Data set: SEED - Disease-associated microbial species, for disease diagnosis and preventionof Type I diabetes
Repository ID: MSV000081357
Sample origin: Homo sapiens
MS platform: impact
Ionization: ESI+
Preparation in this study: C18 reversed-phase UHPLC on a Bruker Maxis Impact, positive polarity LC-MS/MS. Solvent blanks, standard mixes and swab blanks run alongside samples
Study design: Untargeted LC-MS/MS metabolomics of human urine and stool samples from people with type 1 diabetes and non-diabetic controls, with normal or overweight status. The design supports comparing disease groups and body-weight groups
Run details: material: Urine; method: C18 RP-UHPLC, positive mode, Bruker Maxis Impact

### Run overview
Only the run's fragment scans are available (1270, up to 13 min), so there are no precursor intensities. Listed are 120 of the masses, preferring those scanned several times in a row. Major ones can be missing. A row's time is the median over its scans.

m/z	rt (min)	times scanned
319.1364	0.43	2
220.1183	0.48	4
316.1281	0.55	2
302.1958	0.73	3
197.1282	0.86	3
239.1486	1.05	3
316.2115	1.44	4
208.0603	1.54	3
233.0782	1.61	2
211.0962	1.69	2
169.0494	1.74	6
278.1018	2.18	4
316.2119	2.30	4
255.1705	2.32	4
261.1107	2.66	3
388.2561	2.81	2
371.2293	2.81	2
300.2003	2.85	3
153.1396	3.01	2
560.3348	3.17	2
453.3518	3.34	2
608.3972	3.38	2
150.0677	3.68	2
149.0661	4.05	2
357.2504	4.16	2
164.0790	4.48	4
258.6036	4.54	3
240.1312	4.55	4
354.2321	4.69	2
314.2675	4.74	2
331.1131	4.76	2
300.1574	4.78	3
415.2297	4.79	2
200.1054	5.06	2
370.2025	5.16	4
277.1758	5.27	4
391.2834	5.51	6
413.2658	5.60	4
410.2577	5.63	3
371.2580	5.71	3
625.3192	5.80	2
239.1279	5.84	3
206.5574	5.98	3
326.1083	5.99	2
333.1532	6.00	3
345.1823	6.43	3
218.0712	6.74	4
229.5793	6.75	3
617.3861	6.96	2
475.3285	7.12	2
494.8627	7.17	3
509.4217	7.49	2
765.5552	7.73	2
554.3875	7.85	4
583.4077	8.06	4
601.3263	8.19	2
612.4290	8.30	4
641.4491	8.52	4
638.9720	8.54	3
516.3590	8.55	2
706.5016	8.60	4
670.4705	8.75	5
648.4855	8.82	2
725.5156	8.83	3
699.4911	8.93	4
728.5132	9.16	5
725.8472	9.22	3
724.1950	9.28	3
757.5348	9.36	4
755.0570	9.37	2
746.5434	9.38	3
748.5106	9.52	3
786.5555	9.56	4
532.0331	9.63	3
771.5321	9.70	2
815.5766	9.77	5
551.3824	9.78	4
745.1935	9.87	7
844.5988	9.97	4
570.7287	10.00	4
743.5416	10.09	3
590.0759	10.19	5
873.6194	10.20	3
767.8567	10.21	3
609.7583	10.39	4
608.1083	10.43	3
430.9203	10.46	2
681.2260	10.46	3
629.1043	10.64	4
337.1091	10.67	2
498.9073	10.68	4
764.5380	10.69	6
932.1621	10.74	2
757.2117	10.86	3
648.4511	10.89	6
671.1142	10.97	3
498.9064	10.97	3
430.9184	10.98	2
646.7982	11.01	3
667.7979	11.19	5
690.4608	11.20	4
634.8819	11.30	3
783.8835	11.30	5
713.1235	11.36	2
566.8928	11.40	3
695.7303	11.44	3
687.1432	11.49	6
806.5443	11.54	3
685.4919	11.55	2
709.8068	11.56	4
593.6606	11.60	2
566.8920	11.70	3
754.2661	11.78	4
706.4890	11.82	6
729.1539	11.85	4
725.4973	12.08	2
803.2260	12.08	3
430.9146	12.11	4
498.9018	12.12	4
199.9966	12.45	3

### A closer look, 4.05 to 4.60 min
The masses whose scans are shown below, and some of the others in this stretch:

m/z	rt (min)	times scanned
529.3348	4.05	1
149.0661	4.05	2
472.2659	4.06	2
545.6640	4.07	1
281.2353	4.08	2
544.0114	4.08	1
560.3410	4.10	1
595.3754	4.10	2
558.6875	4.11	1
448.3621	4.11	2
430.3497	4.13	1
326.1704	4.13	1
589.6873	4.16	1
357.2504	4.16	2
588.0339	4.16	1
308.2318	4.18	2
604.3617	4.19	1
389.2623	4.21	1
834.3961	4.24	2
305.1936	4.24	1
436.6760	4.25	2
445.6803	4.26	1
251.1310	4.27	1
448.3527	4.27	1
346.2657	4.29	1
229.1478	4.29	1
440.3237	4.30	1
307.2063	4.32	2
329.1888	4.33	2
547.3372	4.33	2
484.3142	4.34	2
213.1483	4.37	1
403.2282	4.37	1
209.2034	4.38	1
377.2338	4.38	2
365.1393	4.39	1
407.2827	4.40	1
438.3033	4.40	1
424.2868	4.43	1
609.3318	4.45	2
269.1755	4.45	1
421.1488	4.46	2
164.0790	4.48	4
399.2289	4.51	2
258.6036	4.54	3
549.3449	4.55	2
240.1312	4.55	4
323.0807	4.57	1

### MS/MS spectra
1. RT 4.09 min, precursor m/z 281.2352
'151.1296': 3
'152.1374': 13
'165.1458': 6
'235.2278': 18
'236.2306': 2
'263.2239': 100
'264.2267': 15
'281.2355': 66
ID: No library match. Ranked ion formulas (unconfirmed): C15H29N4O+ 0.11. Mass differences fit H2O to 263.2239, CH2O2 to 235.2278.

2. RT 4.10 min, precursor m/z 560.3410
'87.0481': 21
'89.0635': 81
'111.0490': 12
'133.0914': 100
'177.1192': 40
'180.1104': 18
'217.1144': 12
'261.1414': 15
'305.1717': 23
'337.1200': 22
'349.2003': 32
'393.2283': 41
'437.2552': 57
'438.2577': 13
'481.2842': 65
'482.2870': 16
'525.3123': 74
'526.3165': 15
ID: Best ion formula, uncertain: C34H46N3O4+. Another ion of the same compound would help confirm this. (p = 0.53).
Annotated peaks: 305.1717 C18H25O4+; 337.1200 C19H17N2O4+; 481.2842 C32H37N2O2+; 525.3123 C34H41N2O3+ loss of H2O + NH3

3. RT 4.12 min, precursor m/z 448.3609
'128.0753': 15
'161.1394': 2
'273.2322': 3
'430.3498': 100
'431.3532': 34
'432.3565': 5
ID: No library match. Ranked ion formulas (unconfirmed): C31H46NO+ 0.74. The first would be C31H45NO as [M+H]+. Mass differences fit H2O to 430.3498.

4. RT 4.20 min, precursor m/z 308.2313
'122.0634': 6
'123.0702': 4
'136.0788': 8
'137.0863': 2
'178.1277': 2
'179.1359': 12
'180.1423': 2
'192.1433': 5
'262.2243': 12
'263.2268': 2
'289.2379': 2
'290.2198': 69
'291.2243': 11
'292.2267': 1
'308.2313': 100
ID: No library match. Ranked ion formulas (unconfirmed): C17H30N3O2+ 0.44. Mass differences fit H2O to 290.2198, CH2O2 to 262.2243.

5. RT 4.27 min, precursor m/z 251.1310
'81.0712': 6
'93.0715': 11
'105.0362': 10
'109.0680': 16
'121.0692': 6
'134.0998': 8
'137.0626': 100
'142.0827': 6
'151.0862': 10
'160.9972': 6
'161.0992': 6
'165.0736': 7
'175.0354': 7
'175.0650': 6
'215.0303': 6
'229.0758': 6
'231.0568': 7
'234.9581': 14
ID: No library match. Ranked ion formulas (unconfirmed): C11H23O4S+ 0.14. By mass alone: 81.0712 C6H9+.

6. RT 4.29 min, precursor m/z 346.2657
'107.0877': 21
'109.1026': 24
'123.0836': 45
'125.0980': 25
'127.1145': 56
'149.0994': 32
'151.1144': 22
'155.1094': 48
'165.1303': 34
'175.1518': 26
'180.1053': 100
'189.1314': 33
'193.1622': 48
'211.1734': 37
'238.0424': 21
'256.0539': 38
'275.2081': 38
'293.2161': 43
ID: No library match. No formula scored well. By mass alone: 109.1026 C8H13+.

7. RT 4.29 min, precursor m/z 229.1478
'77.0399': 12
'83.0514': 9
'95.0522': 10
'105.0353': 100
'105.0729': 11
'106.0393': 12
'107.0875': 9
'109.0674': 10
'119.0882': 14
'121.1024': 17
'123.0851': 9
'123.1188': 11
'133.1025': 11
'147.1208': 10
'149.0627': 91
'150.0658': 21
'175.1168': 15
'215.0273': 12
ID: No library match. No formula scored well. Mass differences fit 3 H2O to 175.1168. By mass alone: 121.1024 C9H13+.

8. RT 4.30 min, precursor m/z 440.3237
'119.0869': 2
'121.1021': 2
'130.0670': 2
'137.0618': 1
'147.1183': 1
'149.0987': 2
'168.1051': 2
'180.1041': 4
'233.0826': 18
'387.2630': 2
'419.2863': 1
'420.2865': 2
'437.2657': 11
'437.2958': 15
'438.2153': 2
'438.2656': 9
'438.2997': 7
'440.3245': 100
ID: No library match. No formula scored well. By mass alone: 121.1021 C9H13+.

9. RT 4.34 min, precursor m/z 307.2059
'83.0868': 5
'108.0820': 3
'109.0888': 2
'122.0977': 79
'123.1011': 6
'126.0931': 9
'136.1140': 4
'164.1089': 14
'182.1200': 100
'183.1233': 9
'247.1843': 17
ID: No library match. No formula scored well. Mass differences fit C2H4O2 to 247.1843. By mass alone: 122.0977 C8H12N+.

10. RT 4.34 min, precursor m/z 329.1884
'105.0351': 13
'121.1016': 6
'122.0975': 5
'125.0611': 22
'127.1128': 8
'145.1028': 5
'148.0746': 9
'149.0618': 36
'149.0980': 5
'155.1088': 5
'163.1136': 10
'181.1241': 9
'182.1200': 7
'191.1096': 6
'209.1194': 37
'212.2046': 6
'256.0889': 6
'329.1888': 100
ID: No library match. Ranked ion formulas (unconfirmed): C16H29N2O3S+ 0.16. By mass alone: 125.0611 C7H9O2+, 122.0975 C8H12N+, 121.1016 C9H13+.

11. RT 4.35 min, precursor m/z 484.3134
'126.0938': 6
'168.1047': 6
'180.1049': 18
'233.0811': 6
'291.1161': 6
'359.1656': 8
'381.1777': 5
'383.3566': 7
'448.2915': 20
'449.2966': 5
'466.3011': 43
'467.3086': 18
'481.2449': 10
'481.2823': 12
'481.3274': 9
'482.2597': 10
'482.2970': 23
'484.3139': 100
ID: The ion is C26H46NO5S+. This scan alone may not settle the call. (p = 0.93).
Annotated peaks: 180.1049 C7H18NO2S+; 448.2915 C26H42NO3S+ loss of 2 H2O; 466.3011 C26H44NO4S+ loss of H2O

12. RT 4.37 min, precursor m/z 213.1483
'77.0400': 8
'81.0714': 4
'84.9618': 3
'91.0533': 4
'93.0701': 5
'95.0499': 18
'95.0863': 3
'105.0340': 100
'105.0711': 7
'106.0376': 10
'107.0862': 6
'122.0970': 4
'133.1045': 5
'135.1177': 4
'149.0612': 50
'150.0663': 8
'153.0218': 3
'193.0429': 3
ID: Best ion formula, uncertain: C12H21O3+. This scan alone may not settle the call. (p = 0.79).
Annotated peaks: 77.0400 C6H5+; 91.0533 C7H7+; 93.0701 C7H9+; 95.0499 C6H7O+; 105.0340 C7H5O+; 105.0711 C8H9+; 107.0862 C8H11+

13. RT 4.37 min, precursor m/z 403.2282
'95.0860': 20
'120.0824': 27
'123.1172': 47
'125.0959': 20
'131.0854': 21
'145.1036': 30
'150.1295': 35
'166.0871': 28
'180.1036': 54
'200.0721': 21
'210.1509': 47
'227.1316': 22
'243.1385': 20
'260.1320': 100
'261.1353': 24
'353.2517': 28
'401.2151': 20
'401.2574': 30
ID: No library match. No formula scored well. By mass alone: 123.1172 C9H15+, 95.0860 C7H11+.

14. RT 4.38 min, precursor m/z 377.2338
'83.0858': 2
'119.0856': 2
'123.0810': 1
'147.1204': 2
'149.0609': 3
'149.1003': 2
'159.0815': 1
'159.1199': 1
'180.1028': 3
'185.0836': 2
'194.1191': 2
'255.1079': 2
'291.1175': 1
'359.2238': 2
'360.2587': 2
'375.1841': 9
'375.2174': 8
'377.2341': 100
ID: Best ion formula, uncertain: C22H33O5+.

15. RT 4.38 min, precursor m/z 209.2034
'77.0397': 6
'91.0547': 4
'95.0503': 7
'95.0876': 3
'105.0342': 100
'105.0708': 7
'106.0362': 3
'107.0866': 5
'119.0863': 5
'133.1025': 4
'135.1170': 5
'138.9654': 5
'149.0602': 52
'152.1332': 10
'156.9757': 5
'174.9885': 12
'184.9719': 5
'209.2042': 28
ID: The ion is C13H25N2+. This scan alone may not settle the call. Some main peaks are unassigned, so the spectrum may be mixed.

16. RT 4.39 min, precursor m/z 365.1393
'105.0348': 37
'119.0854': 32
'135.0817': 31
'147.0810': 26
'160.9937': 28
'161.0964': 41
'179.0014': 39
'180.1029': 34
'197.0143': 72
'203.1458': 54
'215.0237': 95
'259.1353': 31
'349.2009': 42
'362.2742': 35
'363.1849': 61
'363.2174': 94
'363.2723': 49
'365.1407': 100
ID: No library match. No formula scored well.

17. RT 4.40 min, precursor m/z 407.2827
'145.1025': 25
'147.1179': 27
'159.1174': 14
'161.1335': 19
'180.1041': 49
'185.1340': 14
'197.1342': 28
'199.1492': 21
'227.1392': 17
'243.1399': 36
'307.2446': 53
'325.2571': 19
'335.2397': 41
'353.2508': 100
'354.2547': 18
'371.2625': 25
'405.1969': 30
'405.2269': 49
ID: Tentatively 3-alpha-7-beta-12-keto, CC(CCC(=O)O)C1CCC2C3C(O)CC4CC(O)CCC4(C)C3CC(=O)C12C (C24H38O5, [M+H]+).

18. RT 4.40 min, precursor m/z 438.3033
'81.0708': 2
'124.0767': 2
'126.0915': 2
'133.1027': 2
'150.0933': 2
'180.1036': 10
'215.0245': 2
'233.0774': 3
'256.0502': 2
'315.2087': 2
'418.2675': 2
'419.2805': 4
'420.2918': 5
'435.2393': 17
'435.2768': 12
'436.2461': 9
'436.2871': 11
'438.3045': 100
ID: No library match. No formula scored well. Mass differences fit H2O to 420.2918. By mass alone: 81.0708 C6H9+.

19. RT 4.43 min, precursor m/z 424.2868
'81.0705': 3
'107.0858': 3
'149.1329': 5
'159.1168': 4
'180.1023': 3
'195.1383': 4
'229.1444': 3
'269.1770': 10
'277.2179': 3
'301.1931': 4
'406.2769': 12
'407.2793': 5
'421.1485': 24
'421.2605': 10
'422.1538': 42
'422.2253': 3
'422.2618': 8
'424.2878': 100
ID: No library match. No formula scored well. Mass differences fit H2O to 406.2769. By mass alone: 149.1329 C11H17+, 107.0858 C8H11+, 81.0705 C6H9+.

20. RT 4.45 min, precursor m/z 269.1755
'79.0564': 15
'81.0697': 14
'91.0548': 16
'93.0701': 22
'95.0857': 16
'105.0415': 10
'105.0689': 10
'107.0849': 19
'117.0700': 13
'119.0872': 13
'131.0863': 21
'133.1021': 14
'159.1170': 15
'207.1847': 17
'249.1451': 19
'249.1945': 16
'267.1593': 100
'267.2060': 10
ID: Best ion formula, uncertain: C15H25O4+.

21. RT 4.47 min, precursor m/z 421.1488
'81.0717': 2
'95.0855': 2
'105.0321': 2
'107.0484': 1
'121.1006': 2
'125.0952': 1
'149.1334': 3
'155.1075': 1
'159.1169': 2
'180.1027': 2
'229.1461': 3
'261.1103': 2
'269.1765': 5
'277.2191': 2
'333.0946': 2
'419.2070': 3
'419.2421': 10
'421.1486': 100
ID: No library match. No formula scored well. By mass alone: 159.1169 C12H15+, 149.1334 C11H17+.

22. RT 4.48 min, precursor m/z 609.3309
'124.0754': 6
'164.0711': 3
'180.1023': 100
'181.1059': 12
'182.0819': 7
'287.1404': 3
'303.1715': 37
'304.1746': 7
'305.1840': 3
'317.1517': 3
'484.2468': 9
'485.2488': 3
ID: C33H45N4O7+; most likely C33H44N4O7 as [M+H]+. No structure assigned. (p = 0.78). Class: Tetrapyrroles and derivatives. This scan alone may not settle the call.
Annotated peaks: 124.0754 C7H10NO+; 180.1023 C10H14NO2+; 182.0819 C9H12NO3+
Chance of each structure for C33H44N4O7 [M+H]+: CCC1=C(C)C(Cc2[nH]c(Cc3[nH]c(CC4NC(=O)C(C)=C4CCO)c(C)c3CCC(=O)O)c(CCC(=O)O)c2C)NC1=O, p=22%; CC=C1C(=O)NC(Cc2[nH]c(Cc3[nH]c(=CC4NC(=O)C(C)C4CC)c(=CO)c3CCC(=O)O)c(CCC(=O)O)c2C)C1C, p=3%; CCC1C(=O)NC(Cc2[nH]c(Cc3[nH]c(C=C4NC(=O)C(C)C4CC)c(C)c3CCC(=O)O)c(CCC(=O)O)c2C)C1=CO, p=3%; not listed, p=72%

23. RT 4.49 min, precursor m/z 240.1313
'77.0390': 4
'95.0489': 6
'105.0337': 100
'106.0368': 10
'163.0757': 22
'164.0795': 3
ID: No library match. Ranked ion formulas (unconfirmed): C11H18N3O3+ 0.17.

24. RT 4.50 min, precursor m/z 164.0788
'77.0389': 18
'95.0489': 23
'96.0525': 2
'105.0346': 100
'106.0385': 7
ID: The ion is C10H11O2+. The selected precursor is its M+1 isotope peak. (p = 0.97)

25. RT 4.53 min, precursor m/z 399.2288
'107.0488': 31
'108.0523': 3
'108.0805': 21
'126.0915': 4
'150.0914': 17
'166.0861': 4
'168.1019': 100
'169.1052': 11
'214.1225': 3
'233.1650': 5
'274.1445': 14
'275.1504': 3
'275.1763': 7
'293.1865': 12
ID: C23H31N2O4+; most likely C23H30N2O4 as [M+H]+. No structure assigned. (p = 0.85).
Annotated peaks: 107.0488 C7H7O+; 108.0805 C7H10N+; 126.0915 C7H12NO+; 150.0914 C9H12NO+; 168.1019 C9H14NO2+; 233.1650 C14H21N2O+; 274.1445 C16H20NO3+

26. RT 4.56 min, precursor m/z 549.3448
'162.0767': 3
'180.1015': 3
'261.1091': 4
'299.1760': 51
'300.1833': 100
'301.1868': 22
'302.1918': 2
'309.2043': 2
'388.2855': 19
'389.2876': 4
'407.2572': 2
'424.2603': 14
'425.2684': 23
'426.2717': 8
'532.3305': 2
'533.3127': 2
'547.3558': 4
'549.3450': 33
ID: C32H45N4O4+; most likely C32H44N4O4 as [M+H]+. No structure assigned. This scan alone may not settle the call. (p = 0.83).
Annotated peaks: 261.1091 C15H17O4+; 388.2855 C24H38NO3+; 425.2684 C27H37O4+; 549.3450 precursor

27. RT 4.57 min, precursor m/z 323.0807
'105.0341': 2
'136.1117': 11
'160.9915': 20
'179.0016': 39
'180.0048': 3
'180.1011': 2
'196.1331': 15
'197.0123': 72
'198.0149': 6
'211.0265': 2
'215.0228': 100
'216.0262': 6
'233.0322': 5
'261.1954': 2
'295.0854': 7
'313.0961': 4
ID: Likely metal adduct ion. (p = 0.58)

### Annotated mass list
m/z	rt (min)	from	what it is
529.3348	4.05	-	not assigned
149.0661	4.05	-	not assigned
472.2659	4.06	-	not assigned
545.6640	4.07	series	likely an ethoxylated polymer, one of a series 44.026 Da apart in neutral mass
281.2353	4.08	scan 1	not assigned
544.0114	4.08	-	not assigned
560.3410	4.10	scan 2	tentatively C34H46N3O4+
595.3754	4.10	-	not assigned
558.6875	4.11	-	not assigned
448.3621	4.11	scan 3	not assigned
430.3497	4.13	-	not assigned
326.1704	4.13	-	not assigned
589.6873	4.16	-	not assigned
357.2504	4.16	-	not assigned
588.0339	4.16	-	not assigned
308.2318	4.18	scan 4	not assigned
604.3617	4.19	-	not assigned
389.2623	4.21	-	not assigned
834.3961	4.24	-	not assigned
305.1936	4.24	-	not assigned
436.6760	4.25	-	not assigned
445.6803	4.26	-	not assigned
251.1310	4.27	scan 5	not assigned
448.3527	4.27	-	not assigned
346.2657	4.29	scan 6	not assigned
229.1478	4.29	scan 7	not assigned
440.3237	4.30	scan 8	not assigned
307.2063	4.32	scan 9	not assigned
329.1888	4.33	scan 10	not assigned
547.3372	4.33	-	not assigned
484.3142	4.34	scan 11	probably C26H46NO5S+
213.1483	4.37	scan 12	tentatively C12H21O3+
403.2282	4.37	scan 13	not assigned
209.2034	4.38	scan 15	probably C13H25N2+ (the spectrum may be mixed)
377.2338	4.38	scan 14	tentatively C22H33O5+
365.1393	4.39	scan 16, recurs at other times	not assigned (perhaps background, or a peak's tail)
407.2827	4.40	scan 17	tentatively 3-alpha-7-beta-12-keto, C24H38O5 [M+H]+
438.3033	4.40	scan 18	not assigned
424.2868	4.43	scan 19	not assigned
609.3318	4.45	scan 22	probably C33H44N4O7 [M+H]+
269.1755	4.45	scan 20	tentatively C15H25O4+
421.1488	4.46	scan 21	not assigned
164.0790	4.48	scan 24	perhaps an isotope peak of C10H11O2+
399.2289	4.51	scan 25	probably C23H30N2O4 [M+H]+
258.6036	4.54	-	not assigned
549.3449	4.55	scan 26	probably C32H44N4O4 [M+H]+
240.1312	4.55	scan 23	not assigned
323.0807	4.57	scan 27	probably a metal adduct ion